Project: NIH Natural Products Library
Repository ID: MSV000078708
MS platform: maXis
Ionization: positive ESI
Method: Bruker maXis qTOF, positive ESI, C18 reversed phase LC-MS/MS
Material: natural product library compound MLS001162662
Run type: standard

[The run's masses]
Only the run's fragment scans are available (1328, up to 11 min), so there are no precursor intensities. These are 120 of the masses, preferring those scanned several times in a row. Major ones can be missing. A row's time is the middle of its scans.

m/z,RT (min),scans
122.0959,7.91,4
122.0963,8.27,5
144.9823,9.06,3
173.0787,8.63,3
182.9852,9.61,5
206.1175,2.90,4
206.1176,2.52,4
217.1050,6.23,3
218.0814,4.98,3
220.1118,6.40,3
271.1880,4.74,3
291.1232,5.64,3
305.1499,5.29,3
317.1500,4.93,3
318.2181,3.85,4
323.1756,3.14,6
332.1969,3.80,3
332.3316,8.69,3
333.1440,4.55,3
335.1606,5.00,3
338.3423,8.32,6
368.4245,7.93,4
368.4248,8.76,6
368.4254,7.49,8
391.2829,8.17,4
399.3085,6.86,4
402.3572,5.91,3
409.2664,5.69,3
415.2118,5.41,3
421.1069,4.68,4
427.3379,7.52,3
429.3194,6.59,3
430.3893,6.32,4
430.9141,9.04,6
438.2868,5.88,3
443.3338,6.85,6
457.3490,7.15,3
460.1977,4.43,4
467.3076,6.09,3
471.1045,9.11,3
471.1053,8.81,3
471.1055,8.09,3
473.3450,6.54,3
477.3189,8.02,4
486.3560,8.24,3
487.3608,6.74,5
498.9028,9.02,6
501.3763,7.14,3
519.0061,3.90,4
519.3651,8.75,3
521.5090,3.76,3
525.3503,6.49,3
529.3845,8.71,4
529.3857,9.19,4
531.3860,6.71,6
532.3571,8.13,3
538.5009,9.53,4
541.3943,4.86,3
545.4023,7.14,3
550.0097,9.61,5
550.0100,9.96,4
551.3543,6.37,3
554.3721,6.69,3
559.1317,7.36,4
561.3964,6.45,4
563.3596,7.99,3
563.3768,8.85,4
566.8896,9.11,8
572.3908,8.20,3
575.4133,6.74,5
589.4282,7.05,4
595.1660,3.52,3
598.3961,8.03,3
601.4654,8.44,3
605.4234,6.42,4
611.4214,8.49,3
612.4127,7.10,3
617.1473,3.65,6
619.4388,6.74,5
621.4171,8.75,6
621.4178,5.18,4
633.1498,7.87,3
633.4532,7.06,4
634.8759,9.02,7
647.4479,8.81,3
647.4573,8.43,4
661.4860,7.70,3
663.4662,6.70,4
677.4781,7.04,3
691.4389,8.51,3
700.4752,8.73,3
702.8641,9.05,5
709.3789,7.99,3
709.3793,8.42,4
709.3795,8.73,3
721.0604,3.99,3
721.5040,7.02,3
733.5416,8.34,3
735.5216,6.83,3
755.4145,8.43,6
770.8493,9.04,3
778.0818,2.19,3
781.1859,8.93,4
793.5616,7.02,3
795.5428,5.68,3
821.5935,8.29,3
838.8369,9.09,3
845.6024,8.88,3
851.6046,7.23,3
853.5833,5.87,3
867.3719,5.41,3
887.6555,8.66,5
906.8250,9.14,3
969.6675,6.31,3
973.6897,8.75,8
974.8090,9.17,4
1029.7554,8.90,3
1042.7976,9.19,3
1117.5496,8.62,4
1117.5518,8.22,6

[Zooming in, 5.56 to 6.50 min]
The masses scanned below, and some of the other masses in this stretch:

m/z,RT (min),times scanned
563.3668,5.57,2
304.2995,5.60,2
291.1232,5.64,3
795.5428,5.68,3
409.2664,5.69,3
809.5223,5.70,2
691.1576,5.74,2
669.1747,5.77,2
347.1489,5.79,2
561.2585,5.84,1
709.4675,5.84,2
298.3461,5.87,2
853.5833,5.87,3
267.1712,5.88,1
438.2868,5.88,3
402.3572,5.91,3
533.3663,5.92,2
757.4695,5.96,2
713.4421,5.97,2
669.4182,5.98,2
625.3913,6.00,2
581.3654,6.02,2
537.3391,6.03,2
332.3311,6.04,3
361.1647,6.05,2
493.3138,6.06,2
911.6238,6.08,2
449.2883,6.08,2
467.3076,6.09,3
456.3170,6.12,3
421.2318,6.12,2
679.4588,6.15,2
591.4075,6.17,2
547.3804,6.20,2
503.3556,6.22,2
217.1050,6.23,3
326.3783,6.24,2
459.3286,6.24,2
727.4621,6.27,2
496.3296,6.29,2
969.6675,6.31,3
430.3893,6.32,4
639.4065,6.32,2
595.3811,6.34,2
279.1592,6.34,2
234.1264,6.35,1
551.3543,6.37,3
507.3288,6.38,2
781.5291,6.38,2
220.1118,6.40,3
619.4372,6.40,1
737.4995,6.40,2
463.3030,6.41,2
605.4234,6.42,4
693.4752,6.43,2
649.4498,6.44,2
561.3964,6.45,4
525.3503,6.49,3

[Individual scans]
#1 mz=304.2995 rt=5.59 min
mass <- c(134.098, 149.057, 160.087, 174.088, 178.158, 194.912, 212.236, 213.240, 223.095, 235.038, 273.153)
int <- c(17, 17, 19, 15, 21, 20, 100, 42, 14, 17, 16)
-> Best ion formula, uncertain: C21H38N+.

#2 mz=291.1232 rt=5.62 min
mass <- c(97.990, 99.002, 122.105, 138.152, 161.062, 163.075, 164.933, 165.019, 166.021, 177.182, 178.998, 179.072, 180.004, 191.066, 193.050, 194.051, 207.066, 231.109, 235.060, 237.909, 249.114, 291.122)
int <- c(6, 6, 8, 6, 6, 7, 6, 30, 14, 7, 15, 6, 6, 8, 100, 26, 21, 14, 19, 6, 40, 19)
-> Best ion formula, uncertain: C16H19O5+.
Ranked candidates for C16H18O5 [M+H]+: CC(=O)Oc1cc(O)c2c(c1CC=C(C)C)OCCC2=O 13%; other 87%
Assigned peaks: 161.062 C10H9O2+; 163.075 C10H11O2+; 165.019 C8H5O4+; 179.072 C10H11O3+; 193.050 C10H9O4+; 207.066 C11H11O4+; 235.060 C12H11O5+; 249.114 C14H17O4+; 291.122 C16H19O5+ (precursor)

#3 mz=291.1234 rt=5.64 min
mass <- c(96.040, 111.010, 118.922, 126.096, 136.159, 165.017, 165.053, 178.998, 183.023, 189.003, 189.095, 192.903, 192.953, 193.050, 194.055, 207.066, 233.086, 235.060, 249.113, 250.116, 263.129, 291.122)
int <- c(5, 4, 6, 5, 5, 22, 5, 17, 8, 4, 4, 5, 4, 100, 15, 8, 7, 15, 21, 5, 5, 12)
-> C16H19O5+; most likely C16H18O5 as [M+H]+. No structure assigned.
Assigned peaks: 165.017 C8H5O4+; 193.050 C10H9O4+; 207.066 C11H11O4+; 235.060 C12H11O5+; 249.113 C14H17O4+; 263.129 C15H19O4+; 291.122 C16H19O5+ (precursor)

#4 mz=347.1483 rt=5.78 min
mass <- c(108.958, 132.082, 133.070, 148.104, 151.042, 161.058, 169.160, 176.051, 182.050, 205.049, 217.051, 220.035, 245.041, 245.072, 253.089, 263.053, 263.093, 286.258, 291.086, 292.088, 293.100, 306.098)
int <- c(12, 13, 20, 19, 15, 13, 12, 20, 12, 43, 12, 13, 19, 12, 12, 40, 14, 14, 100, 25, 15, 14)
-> Best ion formula, uncertain: C19H23O6+.
Ranked candidates for C19H22O6 [M+H]+: CCOC(=O)Cc1cc(=O)oc2c3c(cc(OC)c12)OC(C)(C)CC3 36%; CCOC(=O)COc1cc2c(c3oc(=O)cc(C)c13)CCC(C)(C)O2 11%; other 53%
Assigned peaks: 161.058 C10H9O2+; 205.049 C11H9O4+; 217.051 C12H9O4+; 253.089 C16H13O3+; 263.053 C13H11O6+; 263.093 C14H15O5+; 291.086 C15H15O6+; 293.100 C15H17O6+

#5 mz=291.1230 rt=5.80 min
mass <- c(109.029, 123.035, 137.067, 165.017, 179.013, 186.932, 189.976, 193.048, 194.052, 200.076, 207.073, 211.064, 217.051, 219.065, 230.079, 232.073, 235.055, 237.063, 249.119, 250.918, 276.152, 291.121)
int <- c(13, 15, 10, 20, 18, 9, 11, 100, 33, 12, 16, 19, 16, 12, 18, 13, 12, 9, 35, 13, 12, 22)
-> Best ion formula, uncertain: C16H19O5+. A better scan would help confirm this. Some main peaks are unassigned, so the spectrum may be mixed.

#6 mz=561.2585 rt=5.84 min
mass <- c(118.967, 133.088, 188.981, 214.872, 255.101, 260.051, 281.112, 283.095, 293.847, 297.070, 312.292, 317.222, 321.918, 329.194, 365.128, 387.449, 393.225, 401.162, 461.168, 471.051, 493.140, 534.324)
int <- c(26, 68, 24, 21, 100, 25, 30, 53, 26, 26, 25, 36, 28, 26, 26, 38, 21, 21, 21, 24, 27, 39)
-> Tentatively Cc1oc2c(C)c3oc(=O)c(CC(=O)NC(CC(C)C)C(=O)NC(Cc4ccccc4)C(=O)O)c(C)c3cc2c1C or a related isomer (C32H36N2O7, [M+H]+). A better scan would help confirm this.
Assigned peaks: 281.112 C13H17N2O5+; 317.222 C19H29N2O2+; 401.162 C22H25O7+; 461.168 C26H25N2O6+

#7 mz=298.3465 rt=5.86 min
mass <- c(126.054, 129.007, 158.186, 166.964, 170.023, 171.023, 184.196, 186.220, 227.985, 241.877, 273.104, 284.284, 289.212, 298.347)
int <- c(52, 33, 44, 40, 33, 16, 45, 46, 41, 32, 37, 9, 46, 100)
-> Best ion formula, uncertain: C20H44N+. A better scan would help confirm this. Some main peaks are unassigned, so the spectrum may be mixed.

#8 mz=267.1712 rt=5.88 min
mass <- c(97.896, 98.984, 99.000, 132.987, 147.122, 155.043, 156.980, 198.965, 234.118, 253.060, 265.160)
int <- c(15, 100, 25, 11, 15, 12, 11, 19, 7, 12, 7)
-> C12H28O4P+; most likely C12H27O4P as [M+H]+. No structure assigned. Class: Organic phosphoric acids and derivatives.
Ranked candidates for C12H27O4P [M+H]+: Tributyl phosphate, CCCCOP(=O)(OCCCC)OCCCC 49%; Triisobutyl phosphate, CC(C)COP(=O)(OCC(C)C)OCC(C)C 4%; other 47%
Assigned peaks: 98.984 H4O4P+

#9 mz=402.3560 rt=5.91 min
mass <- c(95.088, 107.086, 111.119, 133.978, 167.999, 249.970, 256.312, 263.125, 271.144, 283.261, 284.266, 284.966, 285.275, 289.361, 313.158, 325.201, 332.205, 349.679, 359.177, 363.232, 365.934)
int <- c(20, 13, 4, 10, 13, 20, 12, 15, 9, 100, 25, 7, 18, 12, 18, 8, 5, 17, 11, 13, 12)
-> Best ion formula, uncertain: C23H48NO4+. A better scan would help confirm this. Some main peaks are unassigned, so the spectrum may be mixed.

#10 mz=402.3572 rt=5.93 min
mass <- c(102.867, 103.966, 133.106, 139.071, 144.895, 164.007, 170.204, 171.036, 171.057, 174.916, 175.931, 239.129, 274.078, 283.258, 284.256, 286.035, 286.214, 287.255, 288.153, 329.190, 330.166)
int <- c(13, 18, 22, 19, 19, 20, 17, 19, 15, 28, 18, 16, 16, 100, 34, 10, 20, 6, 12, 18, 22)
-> Best ion formula, uncertain: C23H48NO4+. A better scan would help confirm this. Some main peaks are unassigned, so the spectrum may be mixed.

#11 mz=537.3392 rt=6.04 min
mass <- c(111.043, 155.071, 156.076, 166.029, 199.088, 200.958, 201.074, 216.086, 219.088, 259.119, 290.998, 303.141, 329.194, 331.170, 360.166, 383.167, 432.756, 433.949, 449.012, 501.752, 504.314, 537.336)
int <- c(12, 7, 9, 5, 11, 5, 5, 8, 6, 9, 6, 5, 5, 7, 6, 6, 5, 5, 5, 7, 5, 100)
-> Best ion formula, uncertain: C28H50NaO8+.

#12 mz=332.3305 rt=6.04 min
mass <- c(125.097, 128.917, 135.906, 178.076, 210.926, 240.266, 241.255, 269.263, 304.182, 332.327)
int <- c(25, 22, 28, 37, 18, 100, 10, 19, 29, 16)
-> Best ion formula, uncertain: C23H42N+. Some main peaks are unassigned, so the spectrum may be mixed.

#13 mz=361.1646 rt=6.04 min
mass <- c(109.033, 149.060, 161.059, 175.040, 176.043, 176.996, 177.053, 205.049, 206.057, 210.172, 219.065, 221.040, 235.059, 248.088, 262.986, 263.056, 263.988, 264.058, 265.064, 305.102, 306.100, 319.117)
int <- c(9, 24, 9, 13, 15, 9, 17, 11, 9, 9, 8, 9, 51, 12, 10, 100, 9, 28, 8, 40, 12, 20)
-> Best ion formula, uncertain: C20H25O6+.
Assigned peaks: 149.060 C9H9O2+; 161.059 C10H9O2+; 175.040 C10H7O3+; 205.049 C11H9O4+; 219.065 C12H11O4+; 235.059 C12H11O5+; 263.056 C13H11O6+; 305.102 C16H17O6+; 319.117 C17H19O6+

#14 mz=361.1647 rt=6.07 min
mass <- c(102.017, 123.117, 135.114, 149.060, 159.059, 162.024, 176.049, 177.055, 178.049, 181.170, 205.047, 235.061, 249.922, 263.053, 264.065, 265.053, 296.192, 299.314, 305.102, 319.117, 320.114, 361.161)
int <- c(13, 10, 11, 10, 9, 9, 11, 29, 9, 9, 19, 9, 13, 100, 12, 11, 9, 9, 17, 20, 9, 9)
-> Best ion formula, uncertain: C20H25O6+.
Assigned peaks: 123.117 C9H15+; 149.060 C9H9O2+; 177.055 C10H9O3+; 235.061 C12H11O5+; 263.053 C13H11O6+; 305.102 C16H17O6+; 319.117 C17H19O6+

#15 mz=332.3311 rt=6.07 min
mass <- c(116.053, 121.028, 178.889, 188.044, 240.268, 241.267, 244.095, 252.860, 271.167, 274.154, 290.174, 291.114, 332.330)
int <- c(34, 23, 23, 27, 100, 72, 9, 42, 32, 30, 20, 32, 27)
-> Benzyl-dimethyl-tetradecylammonium, CCCCCCCCCCCCCC[N+](C)(C)Cc1ccccc1 or a close isomer (C23H42N, [M]+). Some main peaks are unassigned, so the spectrum may be mixed.

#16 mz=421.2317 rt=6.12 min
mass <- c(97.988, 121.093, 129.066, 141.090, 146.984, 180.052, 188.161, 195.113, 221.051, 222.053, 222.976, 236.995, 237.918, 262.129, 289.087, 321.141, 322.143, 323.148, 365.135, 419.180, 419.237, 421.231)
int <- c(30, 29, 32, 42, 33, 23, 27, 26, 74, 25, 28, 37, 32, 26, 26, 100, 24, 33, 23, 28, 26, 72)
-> [M+Na]+ of C18H39O7P; best candidate, uncertain: Tri(butoxyethyl)phosphate, CCCCOCCOP(=O)(OCCOCCCC)OCCOCCCC.

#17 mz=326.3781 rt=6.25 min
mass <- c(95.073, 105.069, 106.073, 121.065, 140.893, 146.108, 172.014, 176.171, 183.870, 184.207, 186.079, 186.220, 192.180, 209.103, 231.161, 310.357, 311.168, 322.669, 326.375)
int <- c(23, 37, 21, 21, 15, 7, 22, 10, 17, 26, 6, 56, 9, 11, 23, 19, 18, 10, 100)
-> Tentatively Didecyl-dimethylammonium, CCCCCCCCCC[N+](C)(C)CCCCCCCCCC or a related isomer (C22H48N, [M]+).

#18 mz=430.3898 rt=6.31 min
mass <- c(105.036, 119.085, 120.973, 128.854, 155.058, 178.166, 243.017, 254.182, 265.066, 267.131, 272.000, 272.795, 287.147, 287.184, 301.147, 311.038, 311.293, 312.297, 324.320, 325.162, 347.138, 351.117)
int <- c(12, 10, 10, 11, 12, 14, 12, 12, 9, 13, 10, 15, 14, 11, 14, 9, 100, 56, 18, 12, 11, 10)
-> Best ion formula, uncertain: C25H52NO4+. A better scan would help confirm this. Some main peaks are unassigned, so the spectrum may be mixed.

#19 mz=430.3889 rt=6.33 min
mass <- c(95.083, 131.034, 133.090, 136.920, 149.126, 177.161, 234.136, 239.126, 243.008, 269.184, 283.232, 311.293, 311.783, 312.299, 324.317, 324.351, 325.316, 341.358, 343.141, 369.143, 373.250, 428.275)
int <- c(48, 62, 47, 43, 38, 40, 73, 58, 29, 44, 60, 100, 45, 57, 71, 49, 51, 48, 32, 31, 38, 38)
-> Best ion formula, uncertain: C25H52NO4+. A better scan would help confirm this. Some main peaks are unassigned, so the spectrum may be mixed.

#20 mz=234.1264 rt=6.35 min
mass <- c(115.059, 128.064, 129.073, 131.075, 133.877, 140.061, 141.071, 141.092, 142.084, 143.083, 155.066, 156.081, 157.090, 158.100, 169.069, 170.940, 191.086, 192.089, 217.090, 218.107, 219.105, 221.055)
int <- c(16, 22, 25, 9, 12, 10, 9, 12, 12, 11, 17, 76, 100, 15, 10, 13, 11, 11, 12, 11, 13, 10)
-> C17H16N+; most likely C17H15N as [M+H]+. No structure assigned.
Assigned peaks: 141.071 C11H9+; 156.081 C11H10N+; 191.086 C15H11+

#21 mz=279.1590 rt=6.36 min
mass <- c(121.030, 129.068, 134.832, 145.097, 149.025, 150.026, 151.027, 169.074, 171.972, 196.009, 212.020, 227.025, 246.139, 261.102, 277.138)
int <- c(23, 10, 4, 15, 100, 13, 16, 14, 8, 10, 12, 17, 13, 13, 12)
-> C16H23O4+; most likely C16H22O4 as [M+H]+. No structure assigned. Some main peaks are unassigned, so the spectrum may be mixed.

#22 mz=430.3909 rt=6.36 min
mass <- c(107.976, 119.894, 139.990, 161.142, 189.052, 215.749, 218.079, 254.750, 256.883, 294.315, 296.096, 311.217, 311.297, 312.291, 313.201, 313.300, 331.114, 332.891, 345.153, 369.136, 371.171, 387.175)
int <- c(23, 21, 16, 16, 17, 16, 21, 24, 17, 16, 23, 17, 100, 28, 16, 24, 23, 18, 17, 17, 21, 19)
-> Best ion formula, uncertain: C25H52NO4+. A better scan would help confirm this. Some main peaks are unassigned, so the spectrum may be mixed.

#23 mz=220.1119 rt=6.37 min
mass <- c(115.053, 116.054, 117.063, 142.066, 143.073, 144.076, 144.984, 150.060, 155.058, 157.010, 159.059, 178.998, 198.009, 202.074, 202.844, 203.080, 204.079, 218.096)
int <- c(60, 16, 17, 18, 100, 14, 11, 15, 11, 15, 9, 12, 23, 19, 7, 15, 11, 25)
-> [M+H]+ of C16H13N; best candidate, uncertain: N-Phenyl-2-naphthylamine, c1ccc(Nc2ccc3ccccc3c2)cc1.

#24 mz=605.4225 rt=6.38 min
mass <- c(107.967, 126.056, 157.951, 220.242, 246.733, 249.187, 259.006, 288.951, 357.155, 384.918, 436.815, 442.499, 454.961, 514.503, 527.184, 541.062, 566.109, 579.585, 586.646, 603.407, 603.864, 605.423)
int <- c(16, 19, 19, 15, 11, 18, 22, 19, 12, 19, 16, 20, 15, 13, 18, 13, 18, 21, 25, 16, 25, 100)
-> Best ion formula, uncertain: C30H62NaO10+. This ion alone may not settle the call. Some main peaks are unassigned, so the spectrum may be mixed.

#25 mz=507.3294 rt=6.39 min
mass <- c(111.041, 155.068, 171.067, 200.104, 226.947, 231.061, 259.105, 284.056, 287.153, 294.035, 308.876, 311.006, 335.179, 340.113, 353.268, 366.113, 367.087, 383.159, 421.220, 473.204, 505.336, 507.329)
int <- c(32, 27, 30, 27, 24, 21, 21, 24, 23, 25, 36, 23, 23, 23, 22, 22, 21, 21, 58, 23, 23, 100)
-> Best ion formula, uncertain: C29H47O7+. A better scan would help confirm this. Some main peaks are unassigned, so the spectrum may be mixed.

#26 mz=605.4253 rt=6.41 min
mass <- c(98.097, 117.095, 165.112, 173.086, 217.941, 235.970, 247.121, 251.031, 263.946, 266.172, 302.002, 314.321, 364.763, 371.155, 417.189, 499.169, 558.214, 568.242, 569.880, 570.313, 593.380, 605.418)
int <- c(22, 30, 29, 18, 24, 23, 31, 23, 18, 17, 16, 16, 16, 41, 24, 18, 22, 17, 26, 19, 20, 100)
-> Best ion formula, uncertain: C30H62NaO10+. This ion alone may not settle the call. Some main peaks are unassigned, so the spectrum may be mixed.

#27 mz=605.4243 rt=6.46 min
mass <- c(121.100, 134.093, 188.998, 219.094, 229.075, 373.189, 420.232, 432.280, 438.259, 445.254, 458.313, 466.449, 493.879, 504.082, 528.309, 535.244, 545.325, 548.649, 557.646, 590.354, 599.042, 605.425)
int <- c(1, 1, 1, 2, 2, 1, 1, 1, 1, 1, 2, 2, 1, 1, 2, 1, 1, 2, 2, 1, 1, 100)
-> Best ion formula, uncertain: C30H62NaO10+. This ion alone may not settle the call.

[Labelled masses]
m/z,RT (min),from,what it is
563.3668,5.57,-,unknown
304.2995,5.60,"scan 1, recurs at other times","tentatively C21H38N+ (perhaps background, or a peak's tail)"
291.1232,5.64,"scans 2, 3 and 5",probably C16H18O5 [M+H]+
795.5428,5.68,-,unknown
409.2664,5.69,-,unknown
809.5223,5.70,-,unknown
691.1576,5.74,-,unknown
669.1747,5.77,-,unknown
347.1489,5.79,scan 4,tentatively C19H23O6+
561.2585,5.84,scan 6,"tentatively Cc1oc2c(C)c3oc(=O)c(CC(=O)NC(CC(C)C)C(=O)NC(Cc4ccccc4)C(=O)O)c(C)c3cc2c1C or an isomer, C32H36N2O7 [M+H]+"
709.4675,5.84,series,"likely an ethoxylated polymer, one of a series with steps of C2H4O"
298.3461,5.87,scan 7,tentatively C20H44N+ (the spectrum may be mixed)
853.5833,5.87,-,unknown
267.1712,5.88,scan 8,probably C12H27O4P [M+H]+
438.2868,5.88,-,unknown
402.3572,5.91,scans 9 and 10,tentatively C23H48NO4+ (the spectrum may be mixed)
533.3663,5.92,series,"likely an ethoxylated polymer, one of a series with steps of C2H4O"
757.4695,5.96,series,"likely an ethoxylated polymer, one of a series with steps of C2H4O"
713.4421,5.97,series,"likely an ethoxylated polymer, one of a series with steps of C2H4O"
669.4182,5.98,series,"likely an ethoxylated polymer, one of a series with steps of C2H4O"
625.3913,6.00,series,"likely an ethoxylated polymer, one of a series with steps of C2H4O"
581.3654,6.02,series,"likely an ethoxylated polymer, one of a series with steps of C2H4O"
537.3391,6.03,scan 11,"tentatively C28H50NaO8+, in a PEG-type series, so probably a contaminant"
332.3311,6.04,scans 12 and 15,"likely Benzyl-dimethyl-tetradecylammonium or an isomer, C23H42N [M]+ (the spectrum may be mixed), usually a lab contaminant"
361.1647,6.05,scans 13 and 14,tentatively C20H25O6+
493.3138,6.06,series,"likely an ethoxylated polymer, one of a series with steps of C2H4O"
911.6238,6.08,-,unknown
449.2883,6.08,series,"likely an ethoxylated polymer, one of a series with steps of C2H4O"
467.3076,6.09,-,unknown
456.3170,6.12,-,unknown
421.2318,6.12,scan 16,"tentatively Tri(butoxyethyl)phosphate, C18H39O7P [M+Na]+, usually a lab contaminant"
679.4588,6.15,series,"likely an ethoxylated polymer, one of a series with steps of C2H4O"
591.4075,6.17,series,"likely an ethoxylated polymer, one of a series with steps of C2H4O"
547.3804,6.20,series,"likely an ethoxylated polymer, one of a series with steps of C2H4O"
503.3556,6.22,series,"likely an ethoxylated polymer, one of a series with steps of C2H4O"
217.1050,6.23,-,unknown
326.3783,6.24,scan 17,"tentatively Didecyl-dimethylammonium or an isomer, C22H48N [M]+, usually a lab contaminant"
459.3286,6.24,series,"likely an ethoxylated polymer, one of a series with steps of C2H4O"
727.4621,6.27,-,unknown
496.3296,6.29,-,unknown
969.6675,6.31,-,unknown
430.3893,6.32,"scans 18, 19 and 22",tentatively C25H52NO4+ (the spectrum may be mixed)
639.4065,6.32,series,"likely an ethoxylated polymer, one of a series with steps of C2H4O"
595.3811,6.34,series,"likely an ethoxylated polymer, one of a series with steps of C2H4O"
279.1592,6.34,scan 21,probably C16H22O4 [M+H]+ (the spectrum may be mixed)
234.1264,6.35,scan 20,probably C17H15N [M+H]+
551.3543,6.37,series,"likely an ethoxylated polymer, one of a series with steps of C2H4O"
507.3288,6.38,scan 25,"tentatively C29H47O7+ (the spectrum may be mixed), in a PEG-type series, so probably a contaminant"
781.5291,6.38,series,"likely an ethoxylated polymer, one of a series with steps of C2H4O"
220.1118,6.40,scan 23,"tentatively N-Phenyl-2-naphthylamine, C16H13N [M+H]+, usually a lab contaminant"
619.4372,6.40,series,"likely an ethoxylated polymer, one of a series with steps of C2H4O"
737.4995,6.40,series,"likely an ethoxylated polymer, one of a series with steps of C2H4O"
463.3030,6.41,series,"likely an ethoxylated polymer, one of a series with steps of C2H4O"
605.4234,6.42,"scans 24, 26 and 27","tentatively C30H62NaO10+ (the spectrum may be mixed), in a PEG-type series, so probably a contaminant"
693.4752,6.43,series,"likely an ethoxylated polymer, one of a series with steps of C2H4O"
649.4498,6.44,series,"likely an ethoxylated polymer, one of a series with steps of C2H4O"
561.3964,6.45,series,"likely an ethoxylated polymer, one of a series with steps of C2H4O"
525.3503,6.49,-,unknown